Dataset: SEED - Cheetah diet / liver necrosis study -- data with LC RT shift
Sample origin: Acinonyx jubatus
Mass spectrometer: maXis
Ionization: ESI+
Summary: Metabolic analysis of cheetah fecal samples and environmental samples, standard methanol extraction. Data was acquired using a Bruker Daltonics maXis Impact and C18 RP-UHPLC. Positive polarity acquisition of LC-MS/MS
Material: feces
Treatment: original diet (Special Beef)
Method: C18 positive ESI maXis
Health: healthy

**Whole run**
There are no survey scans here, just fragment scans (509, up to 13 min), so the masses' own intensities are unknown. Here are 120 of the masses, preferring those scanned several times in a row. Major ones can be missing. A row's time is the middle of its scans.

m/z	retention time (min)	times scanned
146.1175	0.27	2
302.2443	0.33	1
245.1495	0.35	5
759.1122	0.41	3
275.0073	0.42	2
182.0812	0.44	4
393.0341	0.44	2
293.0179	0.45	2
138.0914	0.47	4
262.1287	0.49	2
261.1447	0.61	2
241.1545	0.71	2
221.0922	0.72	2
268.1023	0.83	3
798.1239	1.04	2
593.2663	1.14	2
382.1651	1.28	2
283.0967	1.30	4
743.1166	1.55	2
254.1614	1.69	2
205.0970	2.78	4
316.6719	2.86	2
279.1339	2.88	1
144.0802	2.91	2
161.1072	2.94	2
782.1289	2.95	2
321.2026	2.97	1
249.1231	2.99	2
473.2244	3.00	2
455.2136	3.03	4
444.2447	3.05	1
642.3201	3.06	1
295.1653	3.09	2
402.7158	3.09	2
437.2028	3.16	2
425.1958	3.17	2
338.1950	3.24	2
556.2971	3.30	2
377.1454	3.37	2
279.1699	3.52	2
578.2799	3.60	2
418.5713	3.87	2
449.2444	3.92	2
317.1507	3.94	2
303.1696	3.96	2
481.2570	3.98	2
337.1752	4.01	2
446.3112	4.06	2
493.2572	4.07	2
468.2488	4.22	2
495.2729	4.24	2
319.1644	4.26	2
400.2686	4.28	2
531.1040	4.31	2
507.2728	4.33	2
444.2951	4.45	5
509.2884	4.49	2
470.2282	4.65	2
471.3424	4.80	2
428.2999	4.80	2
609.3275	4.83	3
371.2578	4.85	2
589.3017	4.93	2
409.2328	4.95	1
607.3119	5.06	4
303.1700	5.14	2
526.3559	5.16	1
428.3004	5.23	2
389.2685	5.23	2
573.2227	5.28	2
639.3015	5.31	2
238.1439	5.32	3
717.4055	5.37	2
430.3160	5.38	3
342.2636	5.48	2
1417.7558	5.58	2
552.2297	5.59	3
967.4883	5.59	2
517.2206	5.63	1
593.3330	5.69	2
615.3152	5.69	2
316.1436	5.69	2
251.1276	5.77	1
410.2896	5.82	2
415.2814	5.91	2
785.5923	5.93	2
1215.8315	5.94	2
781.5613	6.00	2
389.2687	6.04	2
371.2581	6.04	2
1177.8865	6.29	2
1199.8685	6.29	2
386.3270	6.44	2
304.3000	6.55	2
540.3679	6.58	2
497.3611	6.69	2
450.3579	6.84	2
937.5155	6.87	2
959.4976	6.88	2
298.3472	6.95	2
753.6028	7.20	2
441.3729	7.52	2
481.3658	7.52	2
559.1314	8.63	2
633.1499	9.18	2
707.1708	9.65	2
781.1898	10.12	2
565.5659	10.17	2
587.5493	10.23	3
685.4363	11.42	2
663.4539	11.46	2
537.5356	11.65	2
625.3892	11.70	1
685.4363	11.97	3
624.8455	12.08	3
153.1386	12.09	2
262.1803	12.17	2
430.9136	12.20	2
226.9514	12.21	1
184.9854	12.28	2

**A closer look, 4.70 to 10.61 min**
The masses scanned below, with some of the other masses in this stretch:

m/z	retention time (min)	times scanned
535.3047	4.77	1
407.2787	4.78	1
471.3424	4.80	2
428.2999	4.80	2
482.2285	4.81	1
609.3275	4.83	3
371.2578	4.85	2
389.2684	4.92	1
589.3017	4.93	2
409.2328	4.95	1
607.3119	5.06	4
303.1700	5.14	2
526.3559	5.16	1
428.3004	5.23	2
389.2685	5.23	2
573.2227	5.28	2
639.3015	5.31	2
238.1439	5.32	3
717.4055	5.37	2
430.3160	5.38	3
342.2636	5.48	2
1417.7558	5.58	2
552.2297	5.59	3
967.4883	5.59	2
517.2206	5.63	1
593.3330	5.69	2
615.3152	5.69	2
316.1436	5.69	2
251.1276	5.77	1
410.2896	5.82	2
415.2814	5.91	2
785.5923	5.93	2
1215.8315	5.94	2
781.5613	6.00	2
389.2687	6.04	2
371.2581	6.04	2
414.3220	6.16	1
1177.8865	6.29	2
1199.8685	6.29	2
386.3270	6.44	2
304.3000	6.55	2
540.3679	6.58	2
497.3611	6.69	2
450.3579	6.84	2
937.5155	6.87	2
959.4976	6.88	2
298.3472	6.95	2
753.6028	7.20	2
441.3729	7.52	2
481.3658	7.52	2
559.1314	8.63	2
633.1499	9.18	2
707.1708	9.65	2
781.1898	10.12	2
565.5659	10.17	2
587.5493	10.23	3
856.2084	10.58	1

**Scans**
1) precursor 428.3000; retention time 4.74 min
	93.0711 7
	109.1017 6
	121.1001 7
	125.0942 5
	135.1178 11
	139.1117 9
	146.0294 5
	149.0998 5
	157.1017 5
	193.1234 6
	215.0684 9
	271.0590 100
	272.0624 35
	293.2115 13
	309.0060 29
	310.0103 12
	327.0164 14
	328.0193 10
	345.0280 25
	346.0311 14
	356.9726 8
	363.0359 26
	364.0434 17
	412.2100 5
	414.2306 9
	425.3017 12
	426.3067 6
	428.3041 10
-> Tentative composition C23H42NO6+. A better scan would help confirm this. Some main peaks are unassigned, so the spectrum may be mixed.

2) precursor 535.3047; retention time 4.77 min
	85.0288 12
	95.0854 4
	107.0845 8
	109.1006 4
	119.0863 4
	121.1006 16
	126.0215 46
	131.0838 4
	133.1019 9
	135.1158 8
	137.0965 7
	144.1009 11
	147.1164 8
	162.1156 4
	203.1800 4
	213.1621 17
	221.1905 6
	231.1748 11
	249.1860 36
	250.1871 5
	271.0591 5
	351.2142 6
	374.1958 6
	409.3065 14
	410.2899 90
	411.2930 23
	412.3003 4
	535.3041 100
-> Fragment formulas: 410.2899 C23H40NO5+, 409.3065 C23H41N2O4+, 144.1009 C7H14NO2+, 126.0215 C2H8NO3S+, 121.1006 C9H13+, 85.0288 C4H5O2+. Ion C25H47N2O8S+, likely [M+H]+ of C25H46N2O8S; structure open. Confidence 0.80.
Candidates for C25H46N2O8S [M+H]+, with the chance of each: C[N+](C)(C)CC(CC(=O)[O-])OC(=O)CCCCCCCC=CCCCCCC(=O)NCCS(=O)(=O)O (in silico) (18%); not listed (82%)

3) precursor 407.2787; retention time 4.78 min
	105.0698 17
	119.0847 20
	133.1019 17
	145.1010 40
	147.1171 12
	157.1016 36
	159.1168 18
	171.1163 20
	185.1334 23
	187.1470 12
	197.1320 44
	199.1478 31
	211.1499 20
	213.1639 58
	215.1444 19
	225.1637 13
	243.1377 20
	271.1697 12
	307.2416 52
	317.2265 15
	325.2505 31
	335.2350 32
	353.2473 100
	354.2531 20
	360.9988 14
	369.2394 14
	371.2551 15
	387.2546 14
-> Tentative: 3-alpha-7-beta-12-keto (C24H38O5, [M+H]+), CC(CCC(=O)O)C1CCC2C3C(O)CC4CC(O)CCC4(C)C3CC(=O)C12C, or a close isomer. Compound class: Steroids and steroid derivatives.

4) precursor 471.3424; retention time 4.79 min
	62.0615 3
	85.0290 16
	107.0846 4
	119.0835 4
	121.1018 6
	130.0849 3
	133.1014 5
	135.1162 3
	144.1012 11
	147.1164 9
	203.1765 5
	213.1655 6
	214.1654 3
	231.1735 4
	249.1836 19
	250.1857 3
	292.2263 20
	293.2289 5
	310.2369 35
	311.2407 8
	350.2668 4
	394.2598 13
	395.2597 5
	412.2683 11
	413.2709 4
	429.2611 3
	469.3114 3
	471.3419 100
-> Losses from the precursor: C3H9N to 412.2683. Fragments: 310.2369 C18H32NO3+, 292.2263 C18H30NO2+, 85.0290 C4H5O2+. Tentative composition C25H47N2O6+. Confidence 0.65.

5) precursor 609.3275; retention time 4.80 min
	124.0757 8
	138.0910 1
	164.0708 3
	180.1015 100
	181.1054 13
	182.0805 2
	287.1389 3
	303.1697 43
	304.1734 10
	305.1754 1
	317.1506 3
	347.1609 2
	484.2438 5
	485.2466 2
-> Ion C33H45N4O7+, likely [M+H]+ of C33H44N4O7; structure open. Confidence 0.87. Likely class: Tetrapyrroles and derivatives.

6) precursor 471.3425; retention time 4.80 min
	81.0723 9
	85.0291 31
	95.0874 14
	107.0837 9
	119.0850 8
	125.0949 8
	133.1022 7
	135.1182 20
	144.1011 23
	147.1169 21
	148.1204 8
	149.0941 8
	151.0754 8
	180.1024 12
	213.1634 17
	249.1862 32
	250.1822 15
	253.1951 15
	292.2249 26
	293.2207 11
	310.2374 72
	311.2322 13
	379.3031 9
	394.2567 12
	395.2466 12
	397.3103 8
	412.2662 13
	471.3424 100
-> Assigned ions: 310.2374 C18H32NO3+, 147.1169 C11H15+, 144.1011 C7H14NO2+, 85.0291 C4H5O2+. Tentative composition C25H47N2O6+. Confidence 0.65.

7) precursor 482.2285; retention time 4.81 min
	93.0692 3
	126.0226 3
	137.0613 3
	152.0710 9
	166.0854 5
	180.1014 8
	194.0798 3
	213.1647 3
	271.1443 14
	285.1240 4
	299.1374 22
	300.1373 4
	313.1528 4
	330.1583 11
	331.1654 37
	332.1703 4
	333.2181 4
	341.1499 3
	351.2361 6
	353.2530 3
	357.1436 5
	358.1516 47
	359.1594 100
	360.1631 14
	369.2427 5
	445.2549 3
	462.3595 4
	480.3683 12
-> Ion C26H32N3O6+, likely [M+H]+ of C26H31N3O6; structure open. Confidence 0.77. Likely class: Tetrapyrroles and derivatives.

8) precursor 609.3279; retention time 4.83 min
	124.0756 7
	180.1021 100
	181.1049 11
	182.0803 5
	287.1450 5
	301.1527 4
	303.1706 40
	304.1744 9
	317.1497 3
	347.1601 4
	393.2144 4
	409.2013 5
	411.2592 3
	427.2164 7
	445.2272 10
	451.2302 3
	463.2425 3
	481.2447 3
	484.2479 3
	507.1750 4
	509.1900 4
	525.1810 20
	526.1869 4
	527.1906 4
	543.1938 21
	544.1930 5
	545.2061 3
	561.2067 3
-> Fragment formulas: 445.2272 C31H29N2O+, 409.2013 C25H29O5+, 303.1706 C17H23N2O3+, 182.0803 C9H12NO3+, 180.1021 C10H14NO2+, 124.0756 C7H10NO+. Ion C33H45N4O7+, likely [M+H]+ of C33H44N4O7; structure open. Confidence 0.90. Likely class: Tetrapyrroles and derivatives.
Candidates for C33H44N4O7 [M+H]+, with the chance of each: CCC1=C(C)C(Cc2[nH]c(Cc3[nH]c(CC4NC(=O)C(C)=C4CCO)c(C)c3CCC(=O)O)c(CCC(=O)O)c2C)NC1=O (23%); CC=C1C(=O)NC(Cc2[nH]c(Cc3[nH]c(=CC4NC(=O)C(C)C4CC)c(=CO)c3CCC(=O)O)c(CCC(=O)O)c2C)C1C (6%); CCC1C(=O)NC(Cc2[nH]c(Cc3[nH]c(C=C4NC(=O)C(C)C4CC)c(C)c3CCC(=O)O)c(CCC(=O)O)c2C)C1=CO (5%); not listed (66%)

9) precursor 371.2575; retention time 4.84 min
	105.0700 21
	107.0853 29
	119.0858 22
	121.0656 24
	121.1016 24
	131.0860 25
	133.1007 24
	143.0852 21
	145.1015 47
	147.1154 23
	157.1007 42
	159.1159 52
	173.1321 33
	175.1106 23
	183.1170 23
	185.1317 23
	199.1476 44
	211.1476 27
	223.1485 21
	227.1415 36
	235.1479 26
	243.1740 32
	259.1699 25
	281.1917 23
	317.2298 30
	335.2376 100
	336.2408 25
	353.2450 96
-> Appears at about the same time as scan 3, and the two masses fit one molecule, C24H38O5, as [M+H]+ there and [M+H-2H2O]+ here. That would make the ion C24H35O3+.
Candidates for C24H38O5 [M+H-2H2O]+, with the chance of each: CC(CCC(=O)O)C1CCC2C3C(=CC(O)C12C)C1(C)CCC(O)CC1CC3O (12%); not listed (88%)

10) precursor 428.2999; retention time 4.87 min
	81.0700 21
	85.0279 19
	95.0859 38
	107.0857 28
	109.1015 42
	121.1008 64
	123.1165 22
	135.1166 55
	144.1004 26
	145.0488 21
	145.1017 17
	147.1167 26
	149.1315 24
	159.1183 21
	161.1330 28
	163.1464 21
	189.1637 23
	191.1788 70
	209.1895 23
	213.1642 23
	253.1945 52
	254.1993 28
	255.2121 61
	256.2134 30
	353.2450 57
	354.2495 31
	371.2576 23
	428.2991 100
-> A weak lead: CAR 16:2;O2, C23H41NO6, [M+H]+. A better scan would help confirm this. Confidence 0.82.

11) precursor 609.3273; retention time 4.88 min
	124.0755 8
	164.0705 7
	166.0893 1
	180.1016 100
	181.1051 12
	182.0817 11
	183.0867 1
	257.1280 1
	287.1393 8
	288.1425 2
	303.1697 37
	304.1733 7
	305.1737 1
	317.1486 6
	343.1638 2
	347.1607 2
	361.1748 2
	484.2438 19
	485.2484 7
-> Assigned product ions: 303.1697 C17H23N2O3+, 180.1016 C10H14NO2+. Ion C33H45N4O7+, likely [M+H]+ of C33H44N4O7; structure open. Confidence 0.86. Likely class: Tetrapyrroles and derivatives.

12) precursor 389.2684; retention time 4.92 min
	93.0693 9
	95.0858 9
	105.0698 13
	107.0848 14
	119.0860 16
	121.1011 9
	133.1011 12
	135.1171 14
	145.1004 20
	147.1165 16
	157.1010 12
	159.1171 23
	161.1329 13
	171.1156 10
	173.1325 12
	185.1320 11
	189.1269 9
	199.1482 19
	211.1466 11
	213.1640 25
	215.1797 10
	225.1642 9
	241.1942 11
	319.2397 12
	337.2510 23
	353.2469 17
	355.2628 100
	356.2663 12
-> Losses from the precursor: 2 H2O to 353.2469. Composition C24H37O4+; not identified further. Confidence 1.00. Likely class: Steroids and steroid derivatives.

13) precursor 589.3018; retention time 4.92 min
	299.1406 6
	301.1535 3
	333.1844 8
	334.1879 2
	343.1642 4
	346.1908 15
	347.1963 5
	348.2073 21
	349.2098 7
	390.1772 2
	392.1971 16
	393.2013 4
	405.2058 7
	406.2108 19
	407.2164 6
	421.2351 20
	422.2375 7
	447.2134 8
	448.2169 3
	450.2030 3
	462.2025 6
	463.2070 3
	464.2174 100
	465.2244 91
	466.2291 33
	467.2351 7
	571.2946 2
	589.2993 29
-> Ion C33H41N4O6+, likely [M+H]+ of C33H40N4O6; structure open. Confidence 0.87. Likely class: Tetrapyrroles and derivatives.
Candidates for C33H40N4O6 [M+H]+, with the chance of each: CC=C1C(=CC2=NC(=Cc3[nH]c(CC4NC(=O)C(CC)=C4C)c(C)c3CCC(=O)O)C(CCC(=O)O)=C2C)NC(=O)C1C (in silico) (13%); not listed (87%)

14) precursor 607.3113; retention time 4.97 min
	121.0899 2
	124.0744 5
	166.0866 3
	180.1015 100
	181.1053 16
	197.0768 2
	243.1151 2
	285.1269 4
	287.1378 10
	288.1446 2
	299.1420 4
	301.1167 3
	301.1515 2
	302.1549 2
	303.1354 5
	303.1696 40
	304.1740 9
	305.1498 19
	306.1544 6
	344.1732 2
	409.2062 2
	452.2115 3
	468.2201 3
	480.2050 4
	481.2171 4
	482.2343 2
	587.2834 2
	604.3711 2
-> Tentative composition C33H43N4O7+. Confidence 0.82. Likely class: Tetrapyrroles and derivatives.

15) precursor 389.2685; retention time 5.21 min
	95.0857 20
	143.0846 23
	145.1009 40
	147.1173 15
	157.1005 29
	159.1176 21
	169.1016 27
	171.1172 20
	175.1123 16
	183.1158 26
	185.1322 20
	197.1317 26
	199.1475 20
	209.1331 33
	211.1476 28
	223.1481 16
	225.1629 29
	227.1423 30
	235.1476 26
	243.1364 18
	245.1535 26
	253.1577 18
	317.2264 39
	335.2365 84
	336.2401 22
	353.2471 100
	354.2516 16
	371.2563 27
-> Losses from the precursor: 2 H2O to 353.2471, 3 H2O to 335.2365. [M+H-H2O]+ of C24H38O5, probably 7-Ketodeoxycholic acid, CC(CCC(=O)O)C1CCC2C3C(=O)CC4CC(O)CCC4(C)C3CC(O)C12C. Confidence 0.74. Likely class: Steroids and steroid derivatives.
Candidates, with the chance of each: 7-Ketodeoxycholic acid, CC(CCC(=O)O)C1CCC2C3C(=O)CC4CC(O)CCC4(C)C3CC(O)C12C as [M+H-H2O]+ (74%); 9(11),(5beta)-Cholenic acid-3alpha-ol-12-one, CC(CCC(=O)O)C1CCC2C3CCC4CC(O)CCC4(C)C3=CC(=O)C12C as [M+H]+ (4%); not listed (22%)

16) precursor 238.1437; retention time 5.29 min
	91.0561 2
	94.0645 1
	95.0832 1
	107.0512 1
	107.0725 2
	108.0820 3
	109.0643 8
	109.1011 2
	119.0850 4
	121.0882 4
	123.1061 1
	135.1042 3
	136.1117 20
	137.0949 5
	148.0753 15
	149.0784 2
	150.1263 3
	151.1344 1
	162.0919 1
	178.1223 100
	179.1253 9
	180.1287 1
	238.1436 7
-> Losses from the precursor: C2H4O2 to 178.1223. Ion C13H20NO3+, likely [M+H]+ of C13H19NO3; structure open. Confidence 0.86.

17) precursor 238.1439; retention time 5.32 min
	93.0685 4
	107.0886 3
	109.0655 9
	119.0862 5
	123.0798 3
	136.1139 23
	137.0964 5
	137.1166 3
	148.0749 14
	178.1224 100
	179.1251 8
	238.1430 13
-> Losses from the precursor: C2H4O2 to 178.1224. Ion C13H20NO3+, likely [M+H]+ of C13H19NO3; structure open. Confidence 0.85.

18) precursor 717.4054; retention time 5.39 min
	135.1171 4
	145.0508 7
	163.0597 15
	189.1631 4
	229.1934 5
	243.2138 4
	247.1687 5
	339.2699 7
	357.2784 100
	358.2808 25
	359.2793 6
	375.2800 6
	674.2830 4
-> Fragments: 357.2784 C24H37O2+, 163.0597 C6H11O5+. Ion C36H61O14+, likely [M+H]+ of C36H60O14; structure open. Confidence 0.81. Likely class: Steroids and steroid derivatives.

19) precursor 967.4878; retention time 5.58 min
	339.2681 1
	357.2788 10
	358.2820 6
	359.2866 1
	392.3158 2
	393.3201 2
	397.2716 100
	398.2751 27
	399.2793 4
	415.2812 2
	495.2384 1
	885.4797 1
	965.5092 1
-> Composition C48H80NaO14S2+; not identified further. Confidence 1.00. Likely class: Steroids and steroid derivatives.

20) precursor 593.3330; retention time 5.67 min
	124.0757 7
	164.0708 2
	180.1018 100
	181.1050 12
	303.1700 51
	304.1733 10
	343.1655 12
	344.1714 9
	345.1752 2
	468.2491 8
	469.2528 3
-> [M+H]+ of C33H44N4O6; best candidate, uncertain: Urobilinogen, CCC1=C(C)C(Cc2[nH]c(Cc3[nH]c(CC4NC(=O)C(C)=C4CC)c(C)c3CCC(=O)O)c(CCC(=O)O)c2C)NC1=O. Confidence 0.69. Likely class: Tetrapyrroles and derivatives.
Candidates for C33H44N4O6 [M+H]+, with the chance of each: Urobilinogen, CCC1=C(C)C(Cc2[nH]c(Cc3[nH]c(CC4NC(=O)C(C)=C4CC)c(C)c3CCC(=O)O)c(CCC(=O)O)c2C)NC1=O (69%); CCC1=C(C)C(Cc2[nH]c(Cc3[nH]c(CC4NC(=O)C(CC)=C4C)c(C)c3CCC(=O)O)c(CCC(=O)O)c2C)NC1=O (6%); not listed (25%)

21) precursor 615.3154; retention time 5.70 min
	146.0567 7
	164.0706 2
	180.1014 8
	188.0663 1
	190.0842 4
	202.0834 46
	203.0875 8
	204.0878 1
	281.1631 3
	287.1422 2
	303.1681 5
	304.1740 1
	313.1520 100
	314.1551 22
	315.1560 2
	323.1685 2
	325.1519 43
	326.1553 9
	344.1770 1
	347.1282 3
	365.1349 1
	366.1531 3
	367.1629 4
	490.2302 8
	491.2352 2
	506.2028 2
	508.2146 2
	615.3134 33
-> Appears at about the same time as scan 20, and the two masses fit one molecule, C33H44N4O6, as [M+H]+ there and [M+Na]+ here. [M+Na]+ of C33H44N4O6, probably Urobilinogen, CCC1=C(C)C(Cc2[nH]c(Cc3[nH]c(CC4NC(=O)C(C)=C4CC)c(C)c3CCC(=O)O)c(CCC(=O)O)c2C)NC1=O. Confidence 0.71. Likely class: Tetrapyrroles and derivatives.
Candidates for C33H44N4O6 [M+Na]+, with the chance of each: Urobilinogen, CCC1=C(C)C(Cc2[nH]c(Cc3[nH]c(CC4NC(=O)C(C)=C4CC)c(C)c3CCC(=O)O)c(CCC(=O)O)c2C)NC1=O (71%); CCC1=C(C)C(Cc2[nH]c(Cc3[nH]c(CC4NC(=O)C(CC)=C4C)c(C)c3CCC(=O)O)c(CCC(=O)O)c2C)NC1=O (8%); not listed (21%)

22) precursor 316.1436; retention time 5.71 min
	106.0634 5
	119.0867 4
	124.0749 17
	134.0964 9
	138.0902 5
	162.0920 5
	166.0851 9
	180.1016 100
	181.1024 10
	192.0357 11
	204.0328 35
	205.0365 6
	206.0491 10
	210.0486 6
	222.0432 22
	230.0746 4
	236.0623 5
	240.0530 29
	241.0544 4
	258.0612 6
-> Likely calcium adduct ion: CaC13H26NO5+. Confidence 0.51.

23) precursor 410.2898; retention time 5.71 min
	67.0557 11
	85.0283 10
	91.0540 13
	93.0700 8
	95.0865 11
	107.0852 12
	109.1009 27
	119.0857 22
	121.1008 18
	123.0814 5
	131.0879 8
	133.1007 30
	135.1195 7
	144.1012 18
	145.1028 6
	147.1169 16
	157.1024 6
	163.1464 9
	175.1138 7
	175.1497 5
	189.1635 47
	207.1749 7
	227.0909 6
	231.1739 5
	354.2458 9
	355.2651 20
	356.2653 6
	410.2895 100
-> Ion C23H40NO5+, likely [M+H]+ of C23H39NO5; structure open. Confidence 0.88. Likely class: Fatty Acyls. A better scan would help confirm this.
Candidates, with the chance of each: CCCCCc1oc(CCCCC(=O)OC(CC(=O)O)C[N+](C)(C)C)c(C)c1C as [M+H]+ (12%); CCCCCCc1ccc(CCCCCC(=O)OC(CC(=O)O)C[N+](C)(C)C)o1 as [M+H]+ (3%); CCCCc1oc(CCCCCC(=O)OC(CC(=O)[O-])C[N+](C)(C)C)c(C)c1C as [M+H]+ (in silico) (3%); CCCCCc1ccc(CCCCCCC(=O)OC(CC(=O)O)C[N+](C)(C)C)o1 as [M+H]+ (3%); not listed (79%)

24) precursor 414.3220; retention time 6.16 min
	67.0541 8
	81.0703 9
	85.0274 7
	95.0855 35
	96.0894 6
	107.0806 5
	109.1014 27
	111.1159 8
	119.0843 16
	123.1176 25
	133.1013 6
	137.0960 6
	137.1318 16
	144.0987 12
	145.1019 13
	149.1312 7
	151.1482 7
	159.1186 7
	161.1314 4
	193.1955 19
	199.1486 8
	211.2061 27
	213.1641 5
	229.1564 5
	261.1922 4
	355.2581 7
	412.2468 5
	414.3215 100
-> Composition C23H44NO5+; not identified further. Confidence 0.99.

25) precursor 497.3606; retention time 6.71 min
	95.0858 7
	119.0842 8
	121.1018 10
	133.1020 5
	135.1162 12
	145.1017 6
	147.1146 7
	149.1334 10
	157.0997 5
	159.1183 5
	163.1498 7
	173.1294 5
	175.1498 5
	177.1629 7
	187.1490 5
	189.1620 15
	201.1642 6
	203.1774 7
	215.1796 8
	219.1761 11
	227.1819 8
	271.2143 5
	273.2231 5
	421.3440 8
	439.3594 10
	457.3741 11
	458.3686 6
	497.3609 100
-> Tentative composition C30H50NaO4+. Confidence 0.54.

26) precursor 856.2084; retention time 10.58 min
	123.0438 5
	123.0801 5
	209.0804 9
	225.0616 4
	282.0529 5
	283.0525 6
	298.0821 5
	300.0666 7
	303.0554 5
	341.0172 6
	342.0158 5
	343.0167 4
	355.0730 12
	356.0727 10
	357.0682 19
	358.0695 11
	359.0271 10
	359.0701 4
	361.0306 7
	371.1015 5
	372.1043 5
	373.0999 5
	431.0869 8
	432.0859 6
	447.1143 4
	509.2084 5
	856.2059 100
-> Low-mass fragments fit 123.0801 C8H11O+, 123.0438 C7H7O2+. No formula scored well. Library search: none.

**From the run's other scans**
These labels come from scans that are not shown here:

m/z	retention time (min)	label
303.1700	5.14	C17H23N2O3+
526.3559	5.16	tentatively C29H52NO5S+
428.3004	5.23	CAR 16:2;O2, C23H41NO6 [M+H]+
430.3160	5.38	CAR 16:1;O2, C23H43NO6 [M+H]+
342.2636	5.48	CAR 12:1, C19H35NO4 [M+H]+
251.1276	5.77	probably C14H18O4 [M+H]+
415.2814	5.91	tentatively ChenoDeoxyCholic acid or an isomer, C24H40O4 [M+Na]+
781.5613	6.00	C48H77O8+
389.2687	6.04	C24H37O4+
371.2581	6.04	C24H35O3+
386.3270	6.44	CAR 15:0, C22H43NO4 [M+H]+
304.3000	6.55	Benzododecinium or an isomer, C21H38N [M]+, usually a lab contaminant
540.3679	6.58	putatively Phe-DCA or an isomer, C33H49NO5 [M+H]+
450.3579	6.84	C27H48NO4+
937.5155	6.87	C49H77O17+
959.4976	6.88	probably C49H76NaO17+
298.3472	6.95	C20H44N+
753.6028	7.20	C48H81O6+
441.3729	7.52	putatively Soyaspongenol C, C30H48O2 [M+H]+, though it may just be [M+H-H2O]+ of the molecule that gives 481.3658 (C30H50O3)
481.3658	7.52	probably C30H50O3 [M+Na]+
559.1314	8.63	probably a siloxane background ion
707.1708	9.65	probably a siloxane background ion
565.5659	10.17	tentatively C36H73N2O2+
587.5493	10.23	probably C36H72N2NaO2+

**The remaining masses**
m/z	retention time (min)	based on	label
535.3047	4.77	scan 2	probably C25H46N2O8S [M+H]+
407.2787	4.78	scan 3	tentatively 3-alpha-7-beta-12-keto or an isomer, C24H38O5 [M+H]+
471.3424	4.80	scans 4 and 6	tentatively C25H47N2O6+
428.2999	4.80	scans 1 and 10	tentatively CAR 16:2;O2, C23H41NO6 [M+H]+
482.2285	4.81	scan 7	probably C26H31N3O6 [M+H]+
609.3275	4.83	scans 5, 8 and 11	probably C33H44N4O7 [M+H]+
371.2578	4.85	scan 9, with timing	probably [M+H-2H2O]+ of the molecule that gives 407.2787 (tentatively 3-alpha-7-beta-12-keto or an isomer)
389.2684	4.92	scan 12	C24H37O4+
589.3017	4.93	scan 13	probably C33H40N4O6 [M+H]+
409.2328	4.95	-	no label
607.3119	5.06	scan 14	tentatively C33H43N4O7+
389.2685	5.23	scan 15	likely 7-Ketodeoxycholic acid, C24H38O5 [M+H-H2O]+
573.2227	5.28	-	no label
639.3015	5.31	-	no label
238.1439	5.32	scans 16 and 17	probably C13H19NO3 [M+H]+
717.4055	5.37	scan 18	probably C36H60O14 [M+H]+
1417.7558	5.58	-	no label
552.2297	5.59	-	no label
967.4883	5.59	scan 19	C48H80NaO14S2+
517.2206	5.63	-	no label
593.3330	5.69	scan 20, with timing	probably [M+H]+ of the molecule that gives 615.3152 (likely Urobilinogen)
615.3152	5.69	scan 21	likely Urobilinogen, C33H44N4O6 [M+Na]+
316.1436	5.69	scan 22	probably a calcium adduct ion
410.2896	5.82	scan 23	probably C23H39NO5 [M+H]+
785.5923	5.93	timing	probably [2M+H]+ of the molecule that gives 415.2814 (tentatively ChenoDeoxyCholic acid or an isomer)
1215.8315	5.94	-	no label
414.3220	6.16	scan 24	C23H44NO5+
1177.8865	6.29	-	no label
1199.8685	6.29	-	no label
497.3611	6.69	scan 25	tentatively C30H50NaO4+
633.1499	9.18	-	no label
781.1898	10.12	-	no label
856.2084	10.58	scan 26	no label

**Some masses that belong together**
- At 4.78 min, 2 masses probably come from one molecule, tentatively 3-alpha-7-beta-12-keto or an isomer (C24H38O5): 407.2787 [M+H]+ and 371.2578 [M+H-2H2O]+.
- At 5.69 min, 2 masses probably come from one molecule, likely Urobilinogen (C33H44N4O6): 615.3152 [M+Na]+ and 593.3330 [M+H]+.
- At 5.91 min, 2 masses probably come from one molecule, tentatively ChenoDeoxyCholic acid or an isomer (C24H40O4): 415.2814 [M+Na]+ and 785.5923 [2M+H]+.